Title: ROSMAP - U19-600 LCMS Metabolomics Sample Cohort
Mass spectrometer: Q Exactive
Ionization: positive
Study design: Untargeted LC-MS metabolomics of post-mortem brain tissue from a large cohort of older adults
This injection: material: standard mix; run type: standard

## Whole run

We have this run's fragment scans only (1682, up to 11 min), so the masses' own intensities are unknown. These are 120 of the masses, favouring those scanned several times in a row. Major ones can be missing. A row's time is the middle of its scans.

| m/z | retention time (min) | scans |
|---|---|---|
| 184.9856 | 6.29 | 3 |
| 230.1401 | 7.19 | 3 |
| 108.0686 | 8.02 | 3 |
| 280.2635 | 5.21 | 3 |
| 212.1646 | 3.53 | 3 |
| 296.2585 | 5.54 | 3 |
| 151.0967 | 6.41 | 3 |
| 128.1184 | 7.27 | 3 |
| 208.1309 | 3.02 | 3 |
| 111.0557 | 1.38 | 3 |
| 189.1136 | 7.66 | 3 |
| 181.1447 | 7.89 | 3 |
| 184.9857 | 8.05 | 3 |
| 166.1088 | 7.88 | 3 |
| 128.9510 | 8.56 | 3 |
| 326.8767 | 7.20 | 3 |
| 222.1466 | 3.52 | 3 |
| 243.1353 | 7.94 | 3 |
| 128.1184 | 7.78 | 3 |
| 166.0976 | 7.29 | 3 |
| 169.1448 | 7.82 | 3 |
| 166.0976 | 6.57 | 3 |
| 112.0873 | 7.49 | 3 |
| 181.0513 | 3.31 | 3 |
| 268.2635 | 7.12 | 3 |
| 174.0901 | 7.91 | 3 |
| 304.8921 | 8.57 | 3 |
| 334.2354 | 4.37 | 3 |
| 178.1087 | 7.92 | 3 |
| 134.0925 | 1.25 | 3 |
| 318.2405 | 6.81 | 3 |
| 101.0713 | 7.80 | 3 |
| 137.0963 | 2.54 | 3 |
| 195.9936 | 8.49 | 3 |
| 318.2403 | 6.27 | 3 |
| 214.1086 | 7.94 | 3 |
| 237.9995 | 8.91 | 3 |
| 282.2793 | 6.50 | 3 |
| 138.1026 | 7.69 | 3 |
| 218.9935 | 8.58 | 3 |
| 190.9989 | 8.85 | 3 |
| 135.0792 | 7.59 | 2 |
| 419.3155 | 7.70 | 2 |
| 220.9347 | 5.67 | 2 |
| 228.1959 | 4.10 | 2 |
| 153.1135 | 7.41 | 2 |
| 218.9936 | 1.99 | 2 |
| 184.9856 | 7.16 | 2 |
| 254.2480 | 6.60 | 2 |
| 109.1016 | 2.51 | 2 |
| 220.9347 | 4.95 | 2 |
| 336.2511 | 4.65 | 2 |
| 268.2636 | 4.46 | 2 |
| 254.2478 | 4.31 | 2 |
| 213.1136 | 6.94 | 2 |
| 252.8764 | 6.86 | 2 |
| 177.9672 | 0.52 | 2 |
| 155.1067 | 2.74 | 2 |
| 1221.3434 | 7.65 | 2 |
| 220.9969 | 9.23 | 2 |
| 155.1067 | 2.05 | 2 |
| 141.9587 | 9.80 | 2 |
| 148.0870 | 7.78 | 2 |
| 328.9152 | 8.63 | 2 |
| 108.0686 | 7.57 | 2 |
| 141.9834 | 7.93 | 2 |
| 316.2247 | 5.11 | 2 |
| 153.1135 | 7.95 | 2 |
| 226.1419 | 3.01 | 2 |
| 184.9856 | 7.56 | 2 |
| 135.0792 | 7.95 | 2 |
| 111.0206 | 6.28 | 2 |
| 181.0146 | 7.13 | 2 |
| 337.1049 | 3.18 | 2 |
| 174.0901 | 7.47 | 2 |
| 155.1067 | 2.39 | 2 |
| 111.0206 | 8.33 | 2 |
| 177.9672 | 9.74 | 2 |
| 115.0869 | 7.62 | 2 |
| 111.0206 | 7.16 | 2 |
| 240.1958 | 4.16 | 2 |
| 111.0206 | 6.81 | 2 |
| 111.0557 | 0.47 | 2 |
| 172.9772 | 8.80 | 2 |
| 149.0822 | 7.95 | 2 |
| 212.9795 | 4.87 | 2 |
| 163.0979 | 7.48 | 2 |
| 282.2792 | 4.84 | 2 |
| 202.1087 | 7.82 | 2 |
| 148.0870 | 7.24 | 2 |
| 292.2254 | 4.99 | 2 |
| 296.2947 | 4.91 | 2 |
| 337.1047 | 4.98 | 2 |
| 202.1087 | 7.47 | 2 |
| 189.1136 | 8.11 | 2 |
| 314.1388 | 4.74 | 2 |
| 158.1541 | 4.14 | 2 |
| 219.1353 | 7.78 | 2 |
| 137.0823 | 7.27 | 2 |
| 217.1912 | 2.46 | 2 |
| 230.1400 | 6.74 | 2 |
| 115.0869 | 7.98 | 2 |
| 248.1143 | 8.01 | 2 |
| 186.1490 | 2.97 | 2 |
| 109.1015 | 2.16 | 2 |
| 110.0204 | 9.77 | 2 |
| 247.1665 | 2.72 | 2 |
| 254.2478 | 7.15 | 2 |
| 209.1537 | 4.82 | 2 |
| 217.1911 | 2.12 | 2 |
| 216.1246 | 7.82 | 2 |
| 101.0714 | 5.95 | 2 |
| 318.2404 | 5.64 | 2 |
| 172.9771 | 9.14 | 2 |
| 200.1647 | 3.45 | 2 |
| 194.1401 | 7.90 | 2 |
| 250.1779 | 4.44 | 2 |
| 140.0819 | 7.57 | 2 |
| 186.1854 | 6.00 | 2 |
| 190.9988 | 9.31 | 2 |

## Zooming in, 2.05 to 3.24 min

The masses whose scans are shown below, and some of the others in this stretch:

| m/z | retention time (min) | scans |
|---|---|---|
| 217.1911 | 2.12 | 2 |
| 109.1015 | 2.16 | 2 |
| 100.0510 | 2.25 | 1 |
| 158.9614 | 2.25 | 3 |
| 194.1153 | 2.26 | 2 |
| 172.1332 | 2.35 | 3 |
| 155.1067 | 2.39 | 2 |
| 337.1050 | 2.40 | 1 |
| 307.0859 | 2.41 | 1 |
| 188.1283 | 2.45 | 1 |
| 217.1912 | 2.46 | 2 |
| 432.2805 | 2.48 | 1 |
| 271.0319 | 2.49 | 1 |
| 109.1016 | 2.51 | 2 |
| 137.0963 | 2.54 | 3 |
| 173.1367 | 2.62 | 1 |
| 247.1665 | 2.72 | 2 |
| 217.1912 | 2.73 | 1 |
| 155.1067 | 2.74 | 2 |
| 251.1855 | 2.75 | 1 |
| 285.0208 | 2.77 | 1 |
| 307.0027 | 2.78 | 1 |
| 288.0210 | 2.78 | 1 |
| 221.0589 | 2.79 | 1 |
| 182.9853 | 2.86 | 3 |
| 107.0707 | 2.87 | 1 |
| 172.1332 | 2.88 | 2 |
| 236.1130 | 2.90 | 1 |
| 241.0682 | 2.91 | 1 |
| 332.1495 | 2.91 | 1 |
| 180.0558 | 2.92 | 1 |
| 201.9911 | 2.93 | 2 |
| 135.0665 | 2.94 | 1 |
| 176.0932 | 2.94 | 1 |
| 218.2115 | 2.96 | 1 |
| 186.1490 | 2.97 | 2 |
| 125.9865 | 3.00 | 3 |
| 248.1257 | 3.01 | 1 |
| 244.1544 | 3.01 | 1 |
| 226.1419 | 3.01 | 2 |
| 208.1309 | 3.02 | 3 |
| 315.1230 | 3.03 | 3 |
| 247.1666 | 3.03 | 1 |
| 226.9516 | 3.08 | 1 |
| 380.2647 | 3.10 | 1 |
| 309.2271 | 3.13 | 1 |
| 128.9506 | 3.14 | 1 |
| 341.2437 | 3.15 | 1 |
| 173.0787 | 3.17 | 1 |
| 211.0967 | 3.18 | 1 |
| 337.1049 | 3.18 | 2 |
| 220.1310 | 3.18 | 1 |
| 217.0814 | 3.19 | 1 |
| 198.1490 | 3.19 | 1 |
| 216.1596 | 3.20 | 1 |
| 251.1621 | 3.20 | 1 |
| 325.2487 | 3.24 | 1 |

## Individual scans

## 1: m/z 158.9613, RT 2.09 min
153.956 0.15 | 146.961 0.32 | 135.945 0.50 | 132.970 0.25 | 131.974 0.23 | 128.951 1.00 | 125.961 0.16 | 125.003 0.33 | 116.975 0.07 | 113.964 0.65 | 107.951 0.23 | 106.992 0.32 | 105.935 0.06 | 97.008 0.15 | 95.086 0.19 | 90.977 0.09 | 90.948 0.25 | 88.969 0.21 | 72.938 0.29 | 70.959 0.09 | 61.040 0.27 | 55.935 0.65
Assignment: Likely salt cluster ion. Estimated probability 0.80.

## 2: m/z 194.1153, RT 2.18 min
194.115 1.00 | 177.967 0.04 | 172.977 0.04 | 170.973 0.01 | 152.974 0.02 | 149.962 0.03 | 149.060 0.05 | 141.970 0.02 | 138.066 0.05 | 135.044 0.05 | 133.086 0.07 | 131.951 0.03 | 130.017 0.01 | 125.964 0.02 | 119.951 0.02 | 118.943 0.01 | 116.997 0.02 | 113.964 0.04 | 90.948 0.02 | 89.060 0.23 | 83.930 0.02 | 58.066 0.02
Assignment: Likely inorganic or metal-containing ion. A better scan would help confirm this. Estimated probability 0.78.

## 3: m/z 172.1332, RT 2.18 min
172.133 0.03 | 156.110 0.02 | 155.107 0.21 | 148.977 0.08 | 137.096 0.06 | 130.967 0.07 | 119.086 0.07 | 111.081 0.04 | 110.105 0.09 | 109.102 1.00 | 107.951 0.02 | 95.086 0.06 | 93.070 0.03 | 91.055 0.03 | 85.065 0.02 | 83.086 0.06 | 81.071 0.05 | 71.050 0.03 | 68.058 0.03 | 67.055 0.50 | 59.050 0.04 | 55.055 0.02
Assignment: C9H18NO2+; most likely C9H14O2 as [M+NH4]+. No structure assigned. Estimated probability 0.95.

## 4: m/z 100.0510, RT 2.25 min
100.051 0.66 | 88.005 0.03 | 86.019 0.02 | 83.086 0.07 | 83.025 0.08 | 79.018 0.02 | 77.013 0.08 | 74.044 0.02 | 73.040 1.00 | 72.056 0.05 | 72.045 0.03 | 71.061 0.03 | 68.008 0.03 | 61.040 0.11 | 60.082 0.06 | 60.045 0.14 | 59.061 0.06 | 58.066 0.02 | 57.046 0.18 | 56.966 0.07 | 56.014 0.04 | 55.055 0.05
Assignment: C3H6N3O+; most likely C3H5N3O as [M+H]+. No structure assigned. Estimated probability 0.95.
Candidates for C3H5N3O [M+H]+, with the chance of each:
cyanomethylurea, N#CCNC(N)=O (0.15)
5-amino-1H-imidazol-4-ol, Nc1[nH]cnc1O (0.07)
N=C1OC(=N)C1N (in silico) (0.06)
4-amino-1,3-dihydroimidazol-2-one, Nc1c[nH]c(=O)[nH]1 (0.05)
2,5-dihydro-1H-1,3,5-triazin-6-one, O=C1NC=NCN1 (0.05)
not listed (0.62)

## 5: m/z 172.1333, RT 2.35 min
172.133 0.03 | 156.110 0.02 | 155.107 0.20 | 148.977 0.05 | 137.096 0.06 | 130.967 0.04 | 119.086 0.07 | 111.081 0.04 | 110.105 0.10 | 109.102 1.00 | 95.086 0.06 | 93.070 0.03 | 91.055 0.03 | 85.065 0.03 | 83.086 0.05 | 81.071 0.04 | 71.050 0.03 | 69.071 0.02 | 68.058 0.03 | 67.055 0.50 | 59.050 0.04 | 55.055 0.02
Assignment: Composition C9H18NO2+; not identified further. Estimated probability 1.00.

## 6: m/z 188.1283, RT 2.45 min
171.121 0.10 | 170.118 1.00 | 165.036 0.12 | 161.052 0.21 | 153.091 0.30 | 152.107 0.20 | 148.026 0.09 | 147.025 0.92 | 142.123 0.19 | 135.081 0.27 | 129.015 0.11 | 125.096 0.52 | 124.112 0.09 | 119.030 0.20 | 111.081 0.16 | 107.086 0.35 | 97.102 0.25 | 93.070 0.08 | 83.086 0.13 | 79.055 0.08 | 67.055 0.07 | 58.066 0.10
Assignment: C9H18NO3+; most likely C9H17NO3 as [M+H]+. No structure assigned. Estimated probability 0.91. Likely class: Fatty Acyls.
Candidates for C9H17NO3 [M+H]+, with the chance of each:
9-amino-9-oxononanoic acid, NC(=O)CCCCCCCC(=O)O (0.52)
8-amino-7-oxononanoic acid, CC(N)C(=O)CCCCCC(=O)O (0.07)
8-amino-2-methyl-8-oxooctanoic acid, CC(CCCCCC(N)=O)C(=O)O (0.05)
not listed (0.36)

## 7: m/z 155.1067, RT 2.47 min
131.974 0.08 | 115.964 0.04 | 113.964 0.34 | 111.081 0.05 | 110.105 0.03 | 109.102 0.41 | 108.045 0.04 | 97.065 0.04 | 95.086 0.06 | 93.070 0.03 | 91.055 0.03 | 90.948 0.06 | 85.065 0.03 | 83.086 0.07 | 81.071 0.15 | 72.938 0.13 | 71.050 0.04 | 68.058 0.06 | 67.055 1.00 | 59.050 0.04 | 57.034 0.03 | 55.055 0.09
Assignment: C9H15O2+; most likely C9H14O2 as [M+H]+. No structure assigned. Estimated probability 0.91.

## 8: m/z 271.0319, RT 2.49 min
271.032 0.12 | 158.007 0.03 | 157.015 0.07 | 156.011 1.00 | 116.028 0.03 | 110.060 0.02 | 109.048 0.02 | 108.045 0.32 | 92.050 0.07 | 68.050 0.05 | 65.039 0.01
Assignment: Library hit: sulfamethizole; C9H10N4O2S2; [M+H]+; Cc1nnc(NS(=O)(=O)c2ccc(N)cc2)s1. Belongs to Benzenoids > Benzene and substituted derivatives.

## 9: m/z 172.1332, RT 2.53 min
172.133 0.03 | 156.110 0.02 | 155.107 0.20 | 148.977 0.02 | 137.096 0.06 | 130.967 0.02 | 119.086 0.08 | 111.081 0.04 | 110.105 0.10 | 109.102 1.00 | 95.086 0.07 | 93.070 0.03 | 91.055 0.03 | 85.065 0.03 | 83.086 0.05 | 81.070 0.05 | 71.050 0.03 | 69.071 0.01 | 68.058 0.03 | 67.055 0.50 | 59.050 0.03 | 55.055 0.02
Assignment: C9H18NO2+; most likely C9H14O2 as [M+NH4]+. No structure assigned. Estimated probability 0.94.

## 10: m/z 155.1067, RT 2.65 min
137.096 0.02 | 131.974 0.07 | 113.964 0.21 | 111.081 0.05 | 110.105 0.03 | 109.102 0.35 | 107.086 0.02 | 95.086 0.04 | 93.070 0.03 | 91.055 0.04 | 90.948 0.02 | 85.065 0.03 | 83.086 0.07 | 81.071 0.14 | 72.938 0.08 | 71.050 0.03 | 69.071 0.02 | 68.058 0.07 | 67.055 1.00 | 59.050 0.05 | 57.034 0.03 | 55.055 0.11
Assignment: C9H15O2+; most likely C9H14O2 as [M+H]+. No structure assigned. Estimated probability 0.92.

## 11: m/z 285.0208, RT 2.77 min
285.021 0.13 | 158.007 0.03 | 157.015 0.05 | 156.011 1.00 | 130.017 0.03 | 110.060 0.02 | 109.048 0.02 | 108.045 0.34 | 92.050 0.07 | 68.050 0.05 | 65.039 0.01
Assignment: Best structure, with high confidence: Sulfachloropyridazine, Nc1ccc(S(=O)(=O)Nc2ccc(Cl)nn2)cc1 (C10H9ClN4O2S, [M+H]+). Estimated probability 0.91. Likely class: Benzene and substituted derivatives.
Candidates for C10H9ClN4O2S [M+H]+, with the chance of each:
Sulfachloropyridazine, Nc1ccc(S(=O)(=O)Nc2ccc(Cl)nn2)cc1 (0.91)
Sulfaclozine, Nc1ccc(S(=O)(=O)Nc2cncc(Cl)n2)cc1 (0.04)
not listed (0.05)

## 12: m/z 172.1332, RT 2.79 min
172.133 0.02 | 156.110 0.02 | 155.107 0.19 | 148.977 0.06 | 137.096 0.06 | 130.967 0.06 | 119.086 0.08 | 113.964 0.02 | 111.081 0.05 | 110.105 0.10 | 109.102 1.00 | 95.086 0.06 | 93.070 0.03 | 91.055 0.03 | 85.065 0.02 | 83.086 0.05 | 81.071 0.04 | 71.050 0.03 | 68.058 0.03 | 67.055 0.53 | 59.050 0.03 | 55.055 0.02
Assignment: C9H18NO2+; most likely C9H14O2 as [M+NH4]+. No structure assigned. Estimated probability 0.95.

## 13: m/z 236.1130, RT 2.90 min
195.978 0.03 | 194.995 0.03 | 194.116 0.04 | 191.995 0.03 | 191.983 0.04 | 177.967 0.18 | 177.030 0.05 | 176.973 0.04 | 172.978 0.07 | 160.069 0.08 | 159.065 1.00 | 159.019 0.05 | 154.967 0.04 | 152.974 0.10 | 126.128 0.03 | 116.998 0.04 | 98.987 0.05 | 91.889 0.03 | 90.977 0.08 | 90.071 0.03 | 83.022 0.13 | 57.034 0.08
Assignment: [M+NH4]+ of C9H14O6; a weak lead is triacetin, CC(=O)OCC(COC(C)=O)OC(C)=O or something close to it. Estimated probability 0.55.
Candidates for C9H14O6 [M+NH4]+, with the chance of each:
triacetin, CC(=O)OCC(COC(C)=O)OC(C)=O (0.34)
not listed (0.66)

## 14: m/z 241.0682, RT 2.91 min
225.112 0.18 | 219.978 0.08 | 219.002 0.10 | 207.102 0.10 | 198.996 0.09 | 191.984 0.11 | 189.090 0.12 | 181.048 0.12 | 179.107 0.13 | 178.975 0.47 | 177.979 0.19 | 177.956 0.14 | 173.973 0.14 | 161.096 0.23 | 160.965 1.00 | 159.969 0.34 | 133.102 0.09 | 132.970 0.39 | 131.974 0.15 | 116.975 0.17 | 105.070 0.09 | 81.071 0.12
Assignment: Comes out with scan 13, and the two masses fit one molecule, C9H14O6, as [M+NH4]+ there and [M+Na]+ here. The ion is then C9H14NaO6+.

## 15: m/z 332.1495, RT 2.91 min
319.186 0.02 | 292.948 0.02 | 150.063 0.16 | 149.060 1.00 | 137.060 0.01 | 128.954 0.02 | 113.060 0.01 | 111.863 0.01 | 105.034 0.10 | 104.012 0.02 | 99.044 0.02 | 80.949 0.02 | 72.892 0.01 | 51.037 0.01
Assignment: Best structure, with high confidence: Diethylene glycol dibenzoate, O=C(OCCOCCOC(=O)c1ccccc1)c1ccccc1 (C18H18O5, [M+NH4]+). Estimated probability 0.97. Likely class: Benzene and substituted derivatives.
Candidates for C18H18O5 [M+NH4]+, with the chance of each:
Diethylene glycol dibenzoate, O=C(OCCOCCOC(=O)c1ccccc1)c1ccccc1 (0.97)
not listed (0.03)

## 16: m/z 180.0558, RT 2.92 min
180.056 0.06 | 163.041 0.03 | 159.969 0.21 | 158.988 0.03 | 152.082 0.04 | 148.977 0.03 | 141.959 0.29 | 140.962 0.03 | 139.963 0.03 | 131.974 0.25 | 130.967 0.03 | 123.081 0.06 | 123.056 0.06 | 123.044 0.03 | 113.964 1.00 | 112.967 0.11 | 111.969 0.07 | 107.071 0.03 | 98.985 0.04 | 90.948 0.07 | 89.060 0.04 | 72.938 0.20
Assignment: No confident formula. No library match.

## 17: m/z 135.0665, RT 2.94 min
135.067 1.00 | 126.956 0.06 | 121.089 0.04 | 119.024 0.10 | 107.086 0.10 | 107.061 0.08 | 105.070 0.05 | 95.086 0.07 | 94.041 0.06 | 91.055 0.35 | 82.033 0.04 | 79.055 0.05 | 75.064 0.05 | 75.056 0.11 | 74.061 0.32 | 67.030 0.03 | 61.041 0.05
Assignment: Best ion formula, uncertain: C6H7N4+.

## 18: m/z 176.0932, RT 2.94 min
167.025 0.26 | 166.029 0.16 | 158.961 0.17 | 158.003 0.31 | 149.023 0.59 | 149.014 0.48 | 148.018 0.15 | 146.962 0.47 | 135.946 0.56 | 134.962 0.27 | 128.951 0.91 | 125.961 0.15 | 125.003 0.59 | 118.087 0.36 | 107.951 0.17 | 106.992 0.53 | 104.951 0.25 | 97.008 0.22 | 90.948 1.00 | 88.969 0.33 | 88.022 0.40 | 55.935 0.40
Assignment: Low-mass fragments fit 118.087 C5H12NO2+. No confident formula. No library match.

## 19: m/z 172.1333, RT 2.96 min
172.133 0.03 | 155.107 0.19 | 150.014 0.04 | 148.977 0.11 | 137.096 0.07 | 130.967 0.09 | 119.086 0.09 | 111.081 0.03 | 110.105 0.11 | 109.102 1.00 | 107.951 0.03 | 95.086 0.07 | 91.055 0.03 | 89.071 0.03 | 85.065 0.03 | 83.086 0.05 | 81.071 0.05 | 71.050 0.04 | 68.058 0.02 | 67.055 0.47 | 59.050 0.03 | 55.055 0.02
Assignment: C9H18NO2+; most likely C9H14O2 as [M+NH4]+. No structure assigned. Estimated probability 0.94.

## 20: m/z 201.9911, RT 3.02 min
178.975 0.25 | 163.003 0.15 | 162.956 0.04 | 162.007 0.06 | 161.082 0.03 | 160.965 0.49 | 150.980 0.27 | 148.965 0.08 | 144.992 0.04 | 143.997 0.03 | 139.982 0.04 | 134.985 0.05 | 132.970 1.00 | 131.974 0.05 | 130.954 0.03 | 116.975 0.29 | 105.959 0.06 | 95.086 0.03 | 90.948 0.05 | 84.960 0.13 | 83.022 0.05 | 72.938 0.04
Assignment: Likely inorganic or metal-containing ion. Estimated probability 0.80.

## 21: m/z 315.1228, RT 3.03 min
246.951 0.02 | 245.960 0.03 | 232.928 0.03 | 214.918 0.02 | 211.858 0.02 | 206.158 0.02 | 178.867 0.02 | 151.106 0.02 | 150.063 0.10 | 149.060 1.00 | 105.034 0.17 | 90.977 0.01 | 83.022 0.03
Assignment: Formula candidates: C18H19O5+ 0.90. The first would be C18H18O5 as [M+H]+. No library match.

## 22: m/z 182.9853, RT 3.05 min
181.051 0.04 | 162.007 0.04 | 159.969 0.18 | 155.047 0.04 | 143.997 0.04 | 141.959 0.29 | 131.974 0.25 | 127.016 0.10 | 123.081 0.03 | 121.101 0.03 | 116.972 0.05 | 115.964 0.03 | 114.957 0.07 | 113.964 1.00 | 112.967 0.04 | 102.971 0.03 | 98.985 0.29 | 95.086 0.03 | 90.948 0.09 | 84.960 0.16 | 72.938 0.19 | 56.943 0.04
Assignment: Likely inorganic or metal-containing ion. Estimated probability 0.80.

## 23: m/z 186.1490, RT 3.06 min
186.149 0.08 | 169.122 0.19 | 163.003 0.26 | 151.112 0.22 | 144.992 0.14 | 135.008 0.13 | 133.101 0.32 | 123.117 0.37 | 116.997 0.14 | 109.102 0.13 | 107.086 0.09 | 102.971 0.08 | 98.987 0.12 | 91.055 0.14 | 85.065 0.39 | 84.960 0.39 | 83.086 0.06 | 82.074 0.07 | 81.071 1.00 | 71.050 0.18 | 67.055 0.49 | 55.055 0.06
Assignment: Mass differences fit NH3 to 169.122, H2O + NH3 to 151.112. C10H20NO2+; most likely C10H16O2 as [M+NH4]+. No structure assigned. Estimated probability 0.77.

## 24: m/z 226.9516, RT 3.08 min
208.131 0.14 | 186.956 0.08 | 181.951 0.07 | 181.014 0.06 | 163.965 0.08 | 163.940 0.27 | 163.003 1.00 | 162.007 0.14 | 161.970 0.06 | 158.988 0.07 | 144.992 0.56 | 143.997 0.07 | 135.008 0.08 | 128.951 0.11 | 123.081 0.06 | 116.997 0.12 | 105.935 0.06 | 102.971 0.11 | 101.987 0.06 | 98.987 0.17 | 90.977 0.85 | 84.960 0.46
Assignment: Likely salt cluster ion. A better scan would help confirm this. Estimated probability 0.93.

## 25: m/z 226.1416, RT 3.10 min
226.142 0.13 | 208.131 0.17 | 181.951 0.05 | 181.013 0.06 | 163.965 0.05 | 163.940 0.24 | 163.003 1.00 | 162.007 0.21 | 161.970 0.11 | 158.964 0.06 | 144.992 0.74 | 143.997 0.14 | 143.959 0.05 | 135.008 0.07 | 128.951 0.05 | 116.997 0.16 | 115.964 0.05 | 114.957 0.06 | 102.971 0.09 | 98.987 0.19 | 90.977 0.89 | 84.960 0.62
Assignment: Mass differences fit H2O to 208.131. Best ion formula, uncertain: C10H21NNaO3+. Another ion of the same compound would help confirm this. Some main peaks are unassigned, so the spectrum may be mixed.

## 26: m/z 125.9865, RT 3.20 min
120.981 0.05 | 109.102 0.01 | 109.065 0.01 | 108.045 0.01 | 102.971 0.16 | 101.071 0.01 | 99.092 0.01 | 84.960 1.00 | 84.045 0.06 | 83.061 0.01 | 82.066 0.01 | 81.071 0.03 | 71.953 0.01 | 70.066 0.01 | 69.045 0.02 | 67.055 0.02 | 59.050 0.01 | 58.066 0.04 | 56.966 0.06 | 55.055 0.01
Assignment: Reads as calcium adduct ion (CaC3H4NO2+). Estimated probability 0.65.

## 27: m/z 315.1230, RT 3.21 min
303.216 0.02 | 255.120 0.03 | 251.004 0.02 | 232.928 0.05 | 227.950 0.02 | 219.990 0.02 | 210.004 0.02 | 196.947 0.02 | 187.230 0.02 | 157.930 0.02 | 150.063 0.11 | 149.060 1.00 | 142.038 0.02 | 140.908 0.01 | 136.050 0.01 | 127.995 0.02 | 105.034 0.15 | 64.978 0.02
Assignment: Formula candidates: C18H19O5+ 0.74. The first would be C18H18O5 as [M+H]+. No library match.

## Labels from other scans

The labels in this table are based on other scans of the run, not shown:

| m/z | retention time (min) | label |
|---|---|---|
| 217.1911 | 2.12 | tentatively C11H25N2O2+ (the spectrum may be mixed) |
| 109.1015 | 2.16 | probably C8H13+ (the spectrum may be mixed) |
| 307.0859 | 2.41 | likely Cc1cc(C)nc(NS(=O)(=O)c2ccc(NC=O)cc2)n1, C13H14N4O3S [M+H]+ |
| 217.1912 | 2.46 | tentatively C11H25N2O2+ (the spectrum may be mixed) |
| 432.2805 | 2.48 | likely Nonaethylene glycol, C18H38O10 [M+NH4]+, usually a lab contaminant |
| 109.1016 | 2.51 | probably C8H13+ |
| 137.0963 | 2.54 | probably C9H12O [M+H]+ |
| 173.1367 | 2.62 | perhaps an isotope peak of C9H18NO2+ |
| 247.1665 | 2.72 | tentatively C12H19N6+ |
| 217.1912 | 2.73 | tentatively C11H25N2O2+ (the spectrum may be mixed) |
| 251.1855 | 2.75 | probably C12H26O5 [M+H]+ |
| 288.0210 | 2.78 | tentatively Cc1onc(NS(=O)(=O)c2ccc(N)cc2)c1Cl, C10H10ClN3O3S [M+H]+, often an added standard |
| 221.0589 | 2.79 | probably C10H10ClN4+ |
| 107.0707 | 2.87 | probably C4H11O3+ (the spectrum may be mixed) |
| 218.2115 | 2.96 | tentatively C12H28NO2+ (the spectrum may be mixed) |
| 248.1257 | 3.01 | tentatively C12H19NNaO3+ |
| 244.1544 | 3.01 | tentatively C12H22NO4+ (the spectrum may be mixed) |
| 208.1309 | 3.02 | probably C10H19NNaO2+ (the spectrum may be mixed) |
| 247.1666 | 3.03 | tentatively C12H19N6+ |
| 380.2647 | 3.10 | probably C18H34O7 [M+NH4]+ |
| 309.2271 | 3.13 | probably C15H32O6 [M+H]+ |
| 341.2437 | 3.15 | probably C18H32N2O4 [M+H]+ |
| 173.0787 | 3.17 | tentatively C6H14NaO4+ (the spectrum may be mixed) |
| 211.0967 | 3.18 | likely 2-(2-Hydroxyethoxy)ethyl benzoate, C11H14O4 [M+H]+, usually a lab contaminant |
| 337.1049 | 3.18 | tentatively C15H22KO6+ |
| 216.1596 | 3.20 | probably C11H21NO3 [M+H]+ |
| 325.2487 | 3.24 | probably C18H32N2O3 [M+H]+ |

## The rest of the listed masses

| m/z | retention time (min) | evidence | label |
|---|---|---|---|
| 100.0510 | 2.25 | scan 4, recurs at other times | probably C3H5N3O [M+H]+ (perhaps background, or a peak's tail) |
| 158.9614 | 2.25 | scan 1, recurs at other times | probably a salt cluster ion (perhaps background, or a peak's tail) |
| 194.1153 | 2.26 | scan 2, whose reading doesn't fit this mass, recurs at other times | unknown (perhaps background, or a peak's tail) |
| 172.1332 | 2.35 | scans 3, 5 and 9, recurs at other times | probably C9H14O2 [M+NH4]+ (perhaps background, or a peak's tail) |
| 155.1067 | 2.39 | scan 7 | probably C9H14O2 [M+H]+ |
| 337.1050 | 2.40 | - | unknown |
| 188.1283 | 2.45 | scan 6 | probably C9H17NO3 [M+H]+ |
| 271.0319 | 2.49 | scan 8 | putatively sulfamethizole, C9H10N4O2S2 [M+H]+, often an added standard |
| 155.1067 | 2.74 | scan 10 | probably C9H14O2 [M+H]+ |
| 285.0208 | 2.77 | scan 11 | Sulfachloropyridazine, C10H9ClN4O2S [M+H]+, often an added standard |
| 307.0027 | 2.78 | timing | probably [M+Na]+ of the molecule that gives 285.0208 (Sulfachloropyridazine), often an added standard |
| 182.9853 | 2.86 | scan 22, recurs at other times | probably an inorganic or metal-containing ion (perhaps background, or a peak's tail) |
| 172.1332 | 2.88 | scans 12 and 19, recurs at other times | probably C9H14O2 [M+NH4]+ (perhaps background, or a peak's tail) |
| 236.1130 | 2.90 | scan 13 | tentatively triacetin or an isomer, C9H14O6 [M+NH4]+ |
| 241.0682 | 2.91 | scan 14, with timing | probably [M+Na]+ of the molecule that gives 236.1130 (tentatively triacetin or an isomer) |
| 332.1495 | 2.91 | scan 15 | Diethylene glycol dibenzoate, C18H18O5 [M+NH4]+, usually a lab contaminant |
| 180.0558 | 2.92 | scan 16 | unknown |
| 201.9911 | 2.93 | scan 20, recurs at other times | probably an inorganic or metal-containing ion (perhaps background, or a peak's tail) |
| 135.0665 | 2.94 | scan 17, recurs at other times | tentatively C6H7N4+ (perhaps background, or a peak's tail) |
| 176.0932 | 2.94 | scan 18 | unknown |
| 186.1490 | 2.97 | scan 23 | probably C10H16O2 [M+NH4]+ |
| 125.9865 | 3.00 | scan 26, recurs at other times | probably a calcium adduct ion (perhaps background, or a peak's tail) |
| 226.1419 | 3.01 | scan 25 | tentatively C10H21NNaO3+ (the spectrum may be mixed) |
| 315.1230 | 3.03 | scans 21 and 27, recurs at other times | unknown (perhaps background, or a peak's tail) |
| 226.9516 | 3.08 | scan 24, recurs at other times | probably a salt cluster ion (perhaps background, or a peak's tail) |
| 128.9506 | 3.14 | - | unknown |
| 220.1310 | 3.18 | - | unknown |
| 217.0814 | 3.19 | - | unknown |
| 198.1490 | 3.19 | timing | probably [M+H-H2O]+ of the molecule that gives 216.1596 (C11H21NO3) |
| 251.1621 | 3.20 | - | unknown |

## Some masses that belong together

- At 2.77 min, 2 masses probably come from one molecule, Sulfachloropyridazine (C10H9ClN4O2S), often an added standard: 285.0208 [M+H]+ and 307.0027 [M+Na]+.
- At 2.90 min, 2 masses probably come from one molecule, tentatively triacetin or an isomer (C9H14O6): 236.1130 [M+NH4]+ and 241.0682 [M+Na]+.
- At 3.20 min, 2 masses probably come from one molecule, C11H21NO3: 216.1596 [M+H]+ and 198.1490 [M+H-H2O]+.